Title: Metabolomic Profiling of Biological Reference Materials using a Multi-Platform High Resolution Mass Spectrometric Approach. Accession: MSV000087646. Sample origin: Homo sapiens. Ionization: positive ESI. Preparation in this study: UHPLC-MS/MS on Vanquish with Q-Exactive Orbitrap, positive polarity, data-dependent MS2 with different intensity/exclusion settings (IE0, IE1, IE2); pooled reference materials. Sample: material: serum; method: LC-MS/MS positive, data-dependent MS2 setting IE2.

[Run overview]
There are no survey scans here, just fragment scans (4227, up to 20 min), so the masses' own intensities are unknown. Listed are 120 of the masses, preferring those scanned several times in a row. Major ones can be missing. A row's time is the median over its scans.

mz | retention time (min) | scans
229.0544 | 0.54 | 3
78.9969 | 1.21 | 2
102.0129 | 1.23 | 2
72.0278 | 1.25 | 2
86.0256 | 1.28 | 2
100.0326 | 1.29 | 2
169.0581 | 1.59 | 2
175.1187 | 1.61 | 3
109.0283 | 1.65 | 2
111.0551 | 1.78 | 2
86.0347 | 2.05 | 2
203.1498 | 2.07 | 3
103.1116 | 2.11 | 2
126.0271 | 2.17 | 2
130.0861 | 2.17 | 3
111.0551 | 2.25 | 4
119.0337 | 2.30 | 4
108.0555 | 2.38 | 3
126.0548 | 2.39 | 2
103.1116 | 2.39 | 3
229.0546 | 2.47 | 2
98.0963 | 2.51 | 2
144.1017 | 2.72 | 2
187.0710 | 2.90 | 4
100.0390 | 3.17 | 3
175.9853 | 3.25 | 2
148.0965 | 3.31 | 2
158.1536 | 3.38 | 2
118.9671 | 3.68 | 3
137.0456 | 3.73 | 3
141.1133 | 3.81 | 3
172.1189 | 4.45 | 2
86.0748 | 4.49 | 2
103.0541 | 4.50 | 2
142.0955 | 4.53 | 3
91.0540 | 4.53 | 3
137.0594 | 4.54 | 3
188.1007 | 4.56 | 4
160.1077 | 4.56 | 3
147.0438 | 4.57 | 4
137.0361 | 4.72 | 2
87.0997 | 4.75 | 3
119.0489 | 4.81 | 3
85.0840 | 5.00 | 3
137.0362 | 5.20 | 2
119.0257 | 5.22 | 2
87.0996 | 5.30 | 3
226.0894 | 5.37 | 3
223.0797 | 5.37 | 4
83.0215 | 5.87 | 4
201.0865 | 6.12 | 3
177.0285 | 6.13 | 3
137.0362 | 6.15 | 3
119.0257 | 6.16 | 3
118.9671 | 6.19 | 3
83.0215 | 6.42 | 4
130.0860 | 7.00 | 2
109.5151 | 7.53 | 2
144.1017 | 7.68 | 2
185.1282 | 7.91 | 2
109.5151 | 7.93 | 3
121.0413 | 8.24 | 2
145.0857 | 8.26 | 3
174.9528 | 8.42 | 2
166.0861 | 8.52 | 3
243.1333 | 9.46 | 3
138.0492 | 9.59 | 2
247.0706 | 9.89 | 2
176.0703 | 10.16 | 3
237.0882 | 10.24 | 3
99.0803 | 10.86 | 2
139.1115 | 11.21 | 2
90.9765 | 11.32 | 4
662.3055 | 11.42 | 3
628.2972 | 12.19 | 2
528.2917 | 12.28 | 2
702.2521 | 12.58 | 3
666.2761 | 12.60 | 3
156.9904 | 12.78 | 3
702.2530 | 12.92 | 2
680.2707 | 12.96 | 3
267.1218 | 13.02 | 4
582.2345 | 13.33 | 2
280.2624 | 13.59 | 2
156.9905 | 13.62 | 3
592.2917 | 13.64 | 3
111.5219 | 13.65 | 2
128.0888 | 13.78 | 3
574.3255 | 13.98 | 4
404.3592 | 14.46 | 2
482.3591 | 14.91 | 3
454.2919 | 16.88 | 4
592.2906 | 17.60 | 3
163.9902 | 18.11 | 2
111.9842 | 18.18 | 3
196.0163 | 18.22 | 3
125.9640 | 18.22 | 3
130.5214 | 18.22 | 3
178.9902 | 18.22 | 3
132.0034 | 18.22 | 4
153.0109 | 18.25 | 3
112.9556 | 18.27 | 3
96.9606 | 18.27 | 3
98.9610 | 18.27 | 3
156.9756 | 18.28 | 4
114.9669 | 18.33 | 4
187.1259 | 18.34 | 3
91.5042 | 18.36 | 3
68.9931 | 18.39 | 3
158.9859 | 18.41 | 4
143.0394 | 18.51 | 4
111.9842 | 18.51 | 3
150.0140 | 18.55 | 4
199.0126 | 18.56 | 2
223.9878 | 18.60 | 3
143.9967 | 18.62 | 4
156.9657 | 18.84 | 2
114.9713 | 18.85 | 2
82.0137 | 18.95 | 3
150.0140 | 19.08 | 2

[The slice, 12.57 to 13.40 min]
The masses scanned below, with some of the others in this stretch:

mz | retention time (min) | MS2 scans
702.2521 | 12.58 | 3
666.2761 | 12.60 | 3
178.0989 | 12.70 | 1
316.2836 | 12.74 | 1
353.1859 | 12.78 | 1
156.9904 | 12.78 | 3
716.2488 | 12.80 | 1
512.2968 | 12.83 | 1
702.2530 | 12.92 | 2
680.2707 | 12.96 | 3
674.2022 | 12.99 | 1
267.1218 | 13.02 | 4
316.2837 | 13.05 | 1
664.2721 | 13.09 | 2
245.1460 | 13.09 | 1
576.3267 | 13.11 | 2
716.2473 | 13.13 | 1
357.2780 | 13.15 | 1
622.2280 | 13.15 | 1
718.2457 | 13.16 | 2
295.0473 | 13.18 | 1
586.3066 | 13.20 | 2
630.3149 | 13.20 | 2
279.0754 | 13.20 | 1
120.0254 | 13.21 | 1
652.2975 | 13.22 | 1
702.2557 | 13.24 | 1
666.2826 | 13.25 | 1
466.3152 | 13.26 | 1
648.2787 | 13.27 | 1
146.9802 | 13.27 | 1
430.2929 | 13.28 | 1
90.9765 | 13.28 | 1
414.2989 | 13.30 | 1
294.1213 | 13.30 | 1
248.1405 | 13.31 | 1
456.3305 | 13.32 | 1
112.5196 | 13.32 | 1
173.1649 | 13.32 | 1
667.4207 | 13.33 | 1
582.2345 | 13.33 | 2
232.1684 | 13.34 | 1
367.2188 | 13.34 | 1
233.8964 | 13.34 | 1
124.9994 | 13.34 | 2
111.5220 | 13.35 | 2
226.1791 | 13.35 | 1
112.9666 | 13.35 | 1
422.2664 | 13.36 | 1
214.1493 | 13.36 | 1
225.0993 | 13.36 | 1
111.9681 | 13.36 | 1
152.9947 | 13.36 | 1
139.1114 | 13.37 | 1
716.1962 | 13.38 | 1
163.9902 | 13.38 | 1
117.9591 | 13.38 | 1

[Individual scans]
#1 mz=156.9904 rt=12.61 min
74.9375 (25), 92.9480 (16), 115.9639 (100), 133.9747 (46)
Reads as inorganic or metal-containing ion. Estimated probability 0.80.

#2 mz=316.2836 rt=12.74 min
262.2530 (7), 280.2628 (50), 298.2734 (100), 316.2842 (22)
Likely formula C18H37NO3 ([M+H]+, ion C18H38NO3+). Estimated probability 0.77.
Peak assignments:
  316.2842 = precursor
  298.2734 = C18H36NO2+ loss of H2O
  280.2628 = C18H34NO+ loss of 2 H2O
  262.2530 = C18H32N+ loss of 3 H2O

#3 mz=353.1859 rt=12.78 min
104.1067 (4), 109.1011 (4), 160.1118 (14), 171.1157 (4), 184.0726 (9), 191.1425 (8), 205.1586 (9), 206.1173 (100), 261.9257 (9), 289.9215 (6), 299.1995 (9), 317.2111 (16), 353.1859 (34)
By mass alone: 160.1118 C11H14N+. Ranked ion formulas (unconfirmed): C21H25N2O3+, score 0.24. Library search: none.

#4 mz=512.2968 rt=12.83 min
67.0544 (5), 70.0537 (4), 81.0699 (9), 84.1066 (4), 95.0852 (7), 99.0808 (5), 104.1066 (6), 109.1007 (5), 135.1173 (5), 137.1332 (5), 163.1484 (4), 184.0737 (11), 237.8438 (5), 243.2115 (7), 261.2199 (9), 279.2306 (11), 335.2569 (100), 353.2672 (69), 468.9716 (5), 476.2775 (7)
Tentatively the lipid LPE 18:1;O2 (C23H46NO9P, [M+H]+). Estimated probability 0.64.
Peak assignments:
  476.2775 = C23H43NO7P+ loss of 2 H2O
  353.2672 = C21H37O4+
  335.2569 = C21H35O3+
  279.2306 = C18H31O2+
  261.2199 = C18H29O+
  184.0737 = C5H15NO4P+
  163.1484 = C12H19+
  137.1332 = C10H17+
  135.1173 = C10H15+
  109.1007 = C8H13+
  104.1066 = C5H14NO+
  99.0808 = C6H11O+
  95.0852 = C7H11+
  81.0699 = C6H9+
  67.0544 = C5H7+

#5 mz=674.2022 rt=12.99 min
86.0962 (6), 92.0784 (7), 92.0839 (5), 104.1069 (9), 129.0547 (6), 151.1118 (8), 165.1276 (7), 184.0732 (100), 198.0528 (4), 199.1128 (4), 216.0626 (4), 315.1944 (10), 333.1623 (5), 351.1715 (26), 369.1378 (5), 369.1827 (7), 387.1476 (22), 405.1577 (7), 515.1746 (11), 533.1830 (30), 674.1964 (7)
Losses from the precursor: C2H8NO4P to 533.1830. By mass alone: 165.1276 C11H17O+, 151.1118 C10H15O+, 129.0547 C6H9O3+, 104.1069 C5H14NO+, 86.0962 C5H12N+. Formula: undetermined. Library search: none.

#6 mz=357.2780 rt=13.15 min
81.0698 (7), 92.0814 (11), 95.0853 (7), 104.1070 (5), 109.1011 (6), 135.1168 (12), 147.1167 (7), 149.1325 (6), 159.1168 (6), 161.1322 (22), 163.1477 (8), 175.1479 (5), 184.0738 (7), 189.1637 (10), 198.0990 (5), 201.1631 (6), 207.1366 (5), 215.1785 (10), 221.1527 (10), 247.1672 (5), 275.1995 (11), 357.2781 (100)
By mass alone: 163.1477 C12H19+, 161.1322 C12H17+, 159.1168 C12H15+, 149.1325 C11H17+, 147.1167 C11H15+, 135.1168 C10H15+, 109.1011 C8H13+, 104.1070 C5H14NO+, 95.0853 C7H11+, 81.0698 C6H9+. Commonly read as 104.1070 (choline), though other structures fit. Formula: undetermined. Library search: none.

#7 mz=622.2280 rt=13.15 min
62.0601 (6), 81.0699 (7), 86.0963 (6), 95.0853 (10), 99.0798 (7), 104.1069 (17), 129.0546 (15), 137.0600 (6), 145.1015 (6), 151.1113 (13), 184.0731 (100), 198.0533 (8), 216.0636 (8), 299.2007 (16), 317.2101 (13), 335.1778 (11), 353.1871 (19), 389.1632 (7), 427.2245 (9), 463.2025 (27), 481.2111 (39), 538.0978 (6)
Losses from the precursor: C2H8NO4P to 481.2111. By mass alone: 151.1113 C10H15O+, 145.1015 C11H13+, 137.0600 C8H9O2+, 129.0546 C6H9O3+, 104.1069 C5H14NO+, 95.0853 C7H11+, 86.0963 C5H12N+, 81.0699 C6H9+, 62.0601 C2H8NO+. Commonly read as 104.1069 (choline), though other structures fit. Formula: undetermined. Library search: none.

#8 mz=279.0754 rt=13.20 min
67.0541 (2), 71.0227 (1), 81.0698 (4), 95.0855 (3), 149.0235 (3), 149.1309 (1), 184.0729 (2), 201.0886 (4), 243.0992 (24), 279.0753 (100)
Likely formula C13H17ClO3 ([M+Na]+, ion C13H17ClNaO3+). Estimated probability 0.92.
Peak assignments:
  279.0753 = precursor
  243.0992 = C13H16NaO3+ loss of HCl
  201.0886 = C11H14NaO2+ loss of C2H3ClO
  95.0855 = C7H11+
  81.0698 = C6H9+
  67.0541 = C5H7+

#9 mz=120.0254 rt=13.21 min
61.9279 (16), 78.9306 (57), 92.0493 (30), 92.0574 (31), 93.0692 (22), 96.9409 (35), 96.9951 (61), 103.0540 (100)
Formula: undetermined. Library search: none.

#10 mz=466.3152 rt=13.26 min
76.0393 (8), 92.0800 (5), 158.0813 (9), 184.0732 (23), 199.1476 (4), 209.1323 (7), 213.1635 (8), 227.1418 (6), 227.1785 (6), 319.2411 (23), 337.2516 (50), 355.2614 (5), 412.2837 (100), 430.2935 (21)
[M+H]+, C26H43NO6, CC(CCC(=O)NCC(=O)O)C1CCC2C3C(O)CC4CC(O)CCC4(C)C3CC(O)C12C, glycocholic acid [level 2].
Peak assignments:
  430.2935 = C26H40NO4+ loss of 2 H2O
  412.2837 = C26H38NO3+ loss of 3 H2O
  337.2516 = C24H33O+
  319.2411 = C24H31+
  227.1785 = C17H23+
  227.1418 = C16H19O+
  213.1635 = C16H21+
  209.1323 = C16H17+
  199.1476 = C15H19+
  158.0813 = C7H12NO3+ from *C(C)CCC(=O)NCC(=O)O
  76.0393 = C2H6NO2+

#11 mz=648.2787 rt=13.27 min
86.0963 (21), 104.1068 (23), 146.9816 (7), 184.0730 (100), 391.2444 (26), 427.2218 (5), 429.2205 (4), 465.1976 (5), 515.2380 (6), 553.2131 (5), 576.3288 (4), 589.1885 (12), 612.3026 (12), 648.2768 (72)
Losses from the precursor: HCl to 612.3026. By mass alone: 104.1068 C5H14NO+, 86.0963 C5H12N+. Commonly read as 104.1068 (choline), though other structures fit. Formula: undetermined. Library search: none.

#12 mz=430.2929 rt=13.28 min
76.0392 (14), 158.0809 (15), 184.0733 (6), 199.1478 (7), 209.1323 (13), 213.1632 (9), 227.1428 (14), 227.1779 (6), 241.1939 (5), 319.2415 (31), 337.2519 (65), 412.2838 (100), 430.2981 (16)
Comes out with scan 10, and together they fit one molecule, C26H43NO6, as [M+H]+ there and [M+H-2H2O]+ here. The ion is then C26H40NO4+.
Peak assignments:
  430.2981 = precursor
  412.2838 = C26H38NO3+ loss of H2O
  337.2519 = C24H33O+ loss of C2H7NO3
  319.2415 = C24H31+
  241.1939 = C18H25+
  227.1428 = C16H19O+
  213.1632 = C16H21+
  209.1323 = C16H17+
  199.1478 = C15H19+
  158.0809 = C7H12NO3+
  76.0392 = C2H6NO2+

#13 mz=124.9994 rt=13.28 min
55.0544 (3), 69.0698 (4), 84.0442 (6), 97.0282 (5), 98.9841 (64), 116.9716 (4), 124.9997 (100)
Ion formula C2H6O4P+; adduct and structure open. Possibly formed in the source. Estimated probability 0.97.
Peak assignments:
  124.9997 = precursor
  98.9841 = H4O4P+ loss of C2H2

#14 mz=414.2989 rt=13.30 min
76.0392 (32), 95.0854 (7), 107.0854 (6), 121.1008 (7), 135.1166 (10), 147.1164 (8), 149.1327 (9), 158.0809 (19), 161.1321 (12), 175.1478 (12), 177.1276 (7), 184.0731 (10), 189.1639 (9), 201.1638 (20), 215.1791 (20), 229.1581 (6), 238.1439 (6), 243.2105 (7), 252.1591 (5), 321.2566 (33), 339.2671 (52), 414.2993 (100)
Glycoursodeoxycholic acid, C26H43NO5, [M+H-2H2O]+, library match (level 2). SMILES CC(CCC(=O)NCC(=O)O)C1CCC2C3C(O)CC4CC(O)CCC4(C)C3CCC12C Stereochemistry is not determined.
Peak assignments:
  414.2993 = precursor
  339.2671 = C24H35O+ loss of C2H5NO2
  321.2566 = C24H33+ loss of C2H7NO3
  252.1591 = C14H22NO3+
  243.2105 = C18H27+
  238.1439 = C13H20NO3+
  229.1581 = C16H21O+
  215.1791 = C16H23+
  201.1638 = C15H21+
  189.1639 = C14H21+
  177.1276 = C12H17O+
  175.1478 = C13H19+
  161.1321 = C12H17+
  158.0809 = C7H12NO3+ from *C(C)CCC(=O)NCC(=O)O
  149.1327 = C11H17+
  147.1164 = C11H15+
  135.1166 = C10H15+
  121.1008 = C9H13+
  107.0854 = C8H11+
  95.0854 = C7H11+
  76.0392 = C2H6NO2+

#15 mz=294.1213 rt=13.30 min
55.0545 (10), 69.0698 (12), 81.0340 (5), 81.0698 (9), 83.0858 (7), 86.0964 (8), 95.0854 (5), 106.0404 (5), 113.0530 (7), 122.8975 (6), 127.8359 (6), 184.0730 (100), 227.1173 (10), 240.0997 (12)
By mass alone: 95.0854 C7H11+, 86.0964 C5H12N+, 83.0858 C6H11+, 81.0698 C6H9+, 81.0340 C5H5O+, 69.0698 C5H9+, 55.0545 C4H7+. Formula: undetermined. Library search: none.

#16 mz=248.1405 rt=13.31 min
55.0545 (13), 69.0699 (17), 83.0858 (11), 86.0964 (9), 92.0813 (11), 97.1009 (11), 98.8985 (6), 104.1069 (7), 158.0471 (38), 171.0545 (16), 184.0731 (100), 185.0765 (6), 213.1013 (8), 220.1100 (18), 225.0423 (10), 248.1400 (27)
Losses from the precursor: C2H4 to 220.1100. By mass alone: 104.1069 C5H14NO+, 97.1009 C7H13+, 86.0964 C5H12N+, 83.0858 C6H11+, 69.0699 C5H9+, 55.0545 C4H7+. Formula: undetermined. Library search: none.

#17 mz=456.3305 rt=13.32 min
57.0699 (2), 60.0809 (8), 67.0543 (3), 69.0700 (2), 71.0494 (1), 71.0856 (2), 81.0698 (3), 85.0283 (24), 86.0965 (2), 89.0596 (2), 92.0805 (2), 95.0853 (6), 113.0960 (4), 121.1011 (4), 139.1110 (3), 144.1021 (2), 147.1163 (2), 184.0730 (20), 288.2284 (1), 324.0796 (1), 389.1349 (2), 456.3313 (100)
[M+H]+ of CAR 18:2;O2, C25H45NO6 (rule-based lipid annotation). The places of the oxygens and of any double bond are not determined.
Peak assignments:
  456.3313 = precursor
  147.1163 = C11H15+
  144.1021 = C7H14NO2+
  139.1110 = C9H15O+
  121.1011 = C9H13+
  113.0960 = C7H13O+
  95.0853 = C7H11+
  86.0965 = C5H12N+
  85.0283 = C4H5O2+
  81.0698 = C6H9+
  71.0856 = C5H11+
  71.0494 = C4H7O+
  69.0700 = C5H9+
  67.0543 = C5H7+
  60.0809 = C3H10N+
  57.0699 = C4H9+

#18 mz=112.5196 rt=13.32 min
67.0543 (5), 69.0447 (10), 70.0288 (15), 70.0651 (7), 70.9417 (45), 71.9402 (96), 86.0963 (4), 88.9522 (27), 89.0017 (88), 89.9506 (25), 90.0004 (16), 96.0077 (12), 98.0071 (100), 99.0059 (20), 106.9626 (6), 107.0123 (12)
Formula: undetermined. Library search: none.

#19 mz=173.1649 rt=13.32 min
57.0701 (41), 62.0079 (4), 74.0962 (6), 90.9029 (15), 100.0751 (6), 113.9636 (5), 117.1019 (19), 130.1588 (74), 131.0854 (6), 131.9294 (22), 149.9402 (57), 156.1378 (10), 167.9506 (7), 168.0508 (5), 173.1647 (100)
Likely formula C9H20N2O ([M+H]+, ion C9H21N2O+). Estimated probability 0.98.
Chance of each structure for C9H20N2O [M+H]+:
  1,1-dibutylurea, CCCCN(CCCC)C(N)=O 20%
  none of these 80%
Peak assignments:
  173.1647 = precursor
  156.1378 = C9H18NO+ loss of NH3
  130.1588 = C8H20N+ loss of HNCO
  117.1019 = C5H13N2O+ loss of C4H8
  100.0751 = C5H10NO+ loss of C4H11N
  74.0962 = C4H12N+ loss of C5H9NO
  57.0701 = C4H9+

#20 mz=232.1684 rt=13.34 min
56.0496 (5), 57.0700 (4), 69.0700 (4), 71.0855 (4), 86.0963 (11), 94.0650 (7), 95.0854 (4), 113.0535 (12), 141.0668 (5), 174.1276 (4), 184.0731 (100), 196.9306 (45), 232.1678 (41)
By mass alone: 94.0650 C6H8N+, 86.0963 C5H12N+. Formula: undetermined. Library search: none.

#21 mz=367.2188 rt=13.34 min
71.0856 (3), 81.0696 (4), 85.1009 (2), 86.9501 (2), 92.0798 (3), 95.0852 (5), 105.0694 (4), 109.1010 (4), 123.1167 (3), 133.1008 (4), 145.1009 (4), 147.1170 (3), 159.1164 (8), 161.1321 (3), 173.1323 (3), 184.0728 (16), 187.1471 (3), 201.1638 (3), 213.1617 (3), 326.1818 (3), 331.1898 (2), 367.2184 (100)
By mass alone: 173.1323 C13H17+, 161.1321 C12H17+, 159.1164 C12H15+, 147.1170 C11H15+, 145.1009 C11H13+, 133.1008 C10H13+, 123.1167 C9H15+, 109.1010 C8H13+, 105.0694 C8H9+, 95.0852 C7H11+, 85.1009 C6H13+, 81.0696 C6H9+, 71.0856 C5H11+. Formula: undetermined. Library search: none.

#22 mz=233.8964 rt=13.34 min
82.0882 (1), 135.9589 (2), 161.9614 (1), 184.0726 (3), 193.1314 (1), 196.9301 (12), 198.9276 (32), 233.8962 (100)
Reads as inorganic or metal-containing ion. Estimated probability 0.80.

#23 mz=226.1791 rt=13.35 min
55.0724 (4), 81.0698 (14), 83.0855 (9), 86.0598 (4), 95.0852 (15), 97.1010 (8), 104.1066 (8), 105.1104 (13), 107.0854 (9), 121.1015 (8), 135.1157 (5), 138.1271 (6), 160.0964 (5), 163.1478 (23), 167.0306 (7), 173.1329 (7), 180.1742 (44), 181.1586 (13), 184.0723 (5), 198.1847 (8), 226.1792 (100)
Ion formula C13H24NO2+; adduct and structure open. Estimated probability 1.00.
Chance of each structure:
  13-amino-13-oxotridecanoic acid, NC(=O)CCCCCCCCCCCC(=O)O as [M+H-H2O]+ (in silico) 8%
  12-cyanododecanoic acid, N#CCCCCCCCCCCCC(=O)O as [M+H]+ 3%
  none of these 89%
Peak assignments:
  226.1792 = precursor
  198.1847 = C12H24NO+ loss of CO
  181.1586 = C12H21O+ loss of CH3NO
  180.1742 = C12H22N+ loss of CH2O2
  173.1329 = C13H17+ loss of 2 H2O + NH3
  163.1478 = C12H19+ loss of CH5NO2
  138.1271 = C9H16N+ loss of C4H8O2
  135.1157 = C10H15+ loss of C3H9NO2
  121.1015 = C9H13+
  107.0854 = C8H11+
  104.1066 = C5H14NO+
  97.1010 = C7H13+
  95.0852 = C7H11+
  86.0598 = C4H8NO+
  83.0855 = C6H11+
  81.0698 = C6H9+

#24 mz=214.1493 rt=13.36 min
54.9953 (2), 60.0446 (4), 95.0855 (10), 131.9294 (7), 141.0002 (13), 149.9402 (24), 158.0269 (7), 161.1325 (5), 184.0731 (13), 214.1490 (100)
Formula: undetermined. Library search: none.

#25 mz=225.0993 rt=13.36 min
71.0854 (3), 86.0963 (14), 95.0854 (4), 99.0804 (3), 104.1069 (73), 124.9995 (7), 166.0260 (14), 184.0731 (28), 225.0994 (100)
Ion formula C7H18N2O4P+; adduct and structure open. Another ion of the same compound would help confirm this. Estimated probability 0.98.
Peak assignments:
  225.0994 = precursor
  184.0731 = C5H15NO4P+ loss of C2H3N
  166.0260 = C4H9NO4P+ loss of C3H9N
  124.9995 = C2H6O4P+
  104.1069 = C5H14NO+
  99.0804 = C6H11O+
  95.0854 = C7H11+
  86.0963 = C5H12N+
  71.0854 = C5H11+

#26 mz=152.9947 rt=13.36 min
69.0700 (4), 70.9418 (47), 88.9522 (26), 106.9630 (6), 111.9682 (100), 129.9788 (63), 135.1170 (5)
Reads as inorganic or metal-containing ion. This scan alone may not settle the call. Estimated probability 0.78.

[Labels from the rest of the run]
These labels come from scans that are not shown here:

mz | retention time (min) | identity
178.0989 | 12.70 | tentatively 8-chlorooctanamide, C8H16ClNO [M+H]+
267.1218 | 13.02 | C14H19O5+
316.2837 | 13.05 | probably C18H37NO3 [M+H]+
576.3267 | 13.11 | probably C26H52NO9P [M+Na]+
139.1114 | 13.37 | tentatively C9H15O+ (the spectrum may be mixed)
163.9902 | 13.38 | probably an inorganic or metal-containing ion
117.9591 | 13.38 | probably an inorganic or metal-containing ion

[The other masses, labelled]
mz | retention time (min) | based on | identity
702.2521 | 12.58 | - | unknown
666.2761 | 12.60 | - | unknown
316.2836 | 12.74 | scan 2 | probably C18H37NO3 [M+H]+
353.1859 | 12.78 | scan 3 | unknown
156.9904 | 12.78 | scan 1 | probably an inorganic or metal-containing ion
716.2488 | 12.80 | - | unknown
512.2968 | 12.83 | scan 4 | tentatively LPE 18:1;O2, C23H46NO9P [M+H]+
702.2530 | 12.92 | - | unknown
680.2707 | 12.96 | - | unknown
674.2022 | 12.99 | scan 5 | unknown
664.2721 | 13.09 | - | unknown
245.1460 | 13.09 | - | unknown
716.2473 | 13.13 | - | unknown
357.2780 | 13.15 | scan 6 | unknown
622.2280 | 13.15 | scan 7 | unknown
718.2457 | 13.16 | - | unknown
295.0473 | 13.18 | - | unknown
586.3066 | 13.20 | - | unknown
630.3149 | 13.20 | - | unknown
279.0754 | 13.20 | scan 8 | probably C13H17ClO3 [M+Na]+
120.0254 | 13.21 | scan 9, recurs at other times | unknown (perhaps background, or a peak's tail)
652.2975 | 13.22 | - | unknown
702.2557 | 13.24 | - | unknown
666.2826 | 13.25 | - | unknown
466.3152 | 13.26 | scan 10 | putatively glycocholic acid, C26H43NO6 [M+H]+
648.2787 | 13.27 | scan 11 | unknown
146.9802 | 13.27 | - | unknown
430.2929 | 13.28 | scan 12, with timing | probably [M+H-2H2O]+ of the molecule that gives 466.3152 (putatively glycocholic acid)
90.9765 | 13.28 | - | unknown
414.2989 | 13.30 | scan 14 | putatively Glycoursodeoxycholic acid, C26H43NO5 [M+H-2H2O]+
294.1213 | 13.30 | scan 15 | unknown
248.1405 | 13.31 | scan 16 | unknown
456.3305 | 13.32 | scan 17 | CAR 18:2;O2, C25H45NO6 [M+H]+
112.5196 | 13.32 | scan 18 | unknown
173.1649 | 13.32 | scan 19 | probably C9H20N2O [M+H]+
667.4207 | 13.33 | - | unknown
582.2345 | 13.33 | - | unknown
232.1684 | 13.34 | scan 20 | unknown
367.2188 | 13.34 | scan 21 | unknown
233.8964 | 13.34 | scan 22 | probably an inorganic or metal-containing ion
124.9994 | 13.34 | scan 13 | probably C2H6O4P+
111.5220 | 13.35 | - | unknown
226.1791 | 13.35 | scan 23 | C13H24NO2+
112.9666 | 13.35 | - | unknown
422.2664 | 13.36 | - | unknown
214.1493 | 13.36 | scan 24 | unknown
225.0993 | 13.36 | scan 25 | probably C7H18N2O4P+
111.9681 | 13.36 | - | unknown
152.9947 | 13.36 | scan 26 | probably an inorganic or metal-containing ion
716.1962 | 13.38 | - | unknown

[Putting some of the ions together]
- At 13.26 min, 2 masses probably come from one molecule, putatively glycocholic acid (C26H43NO6): 466.3152 [M+H]+ and 430.2929 [M+H-2H2O]+.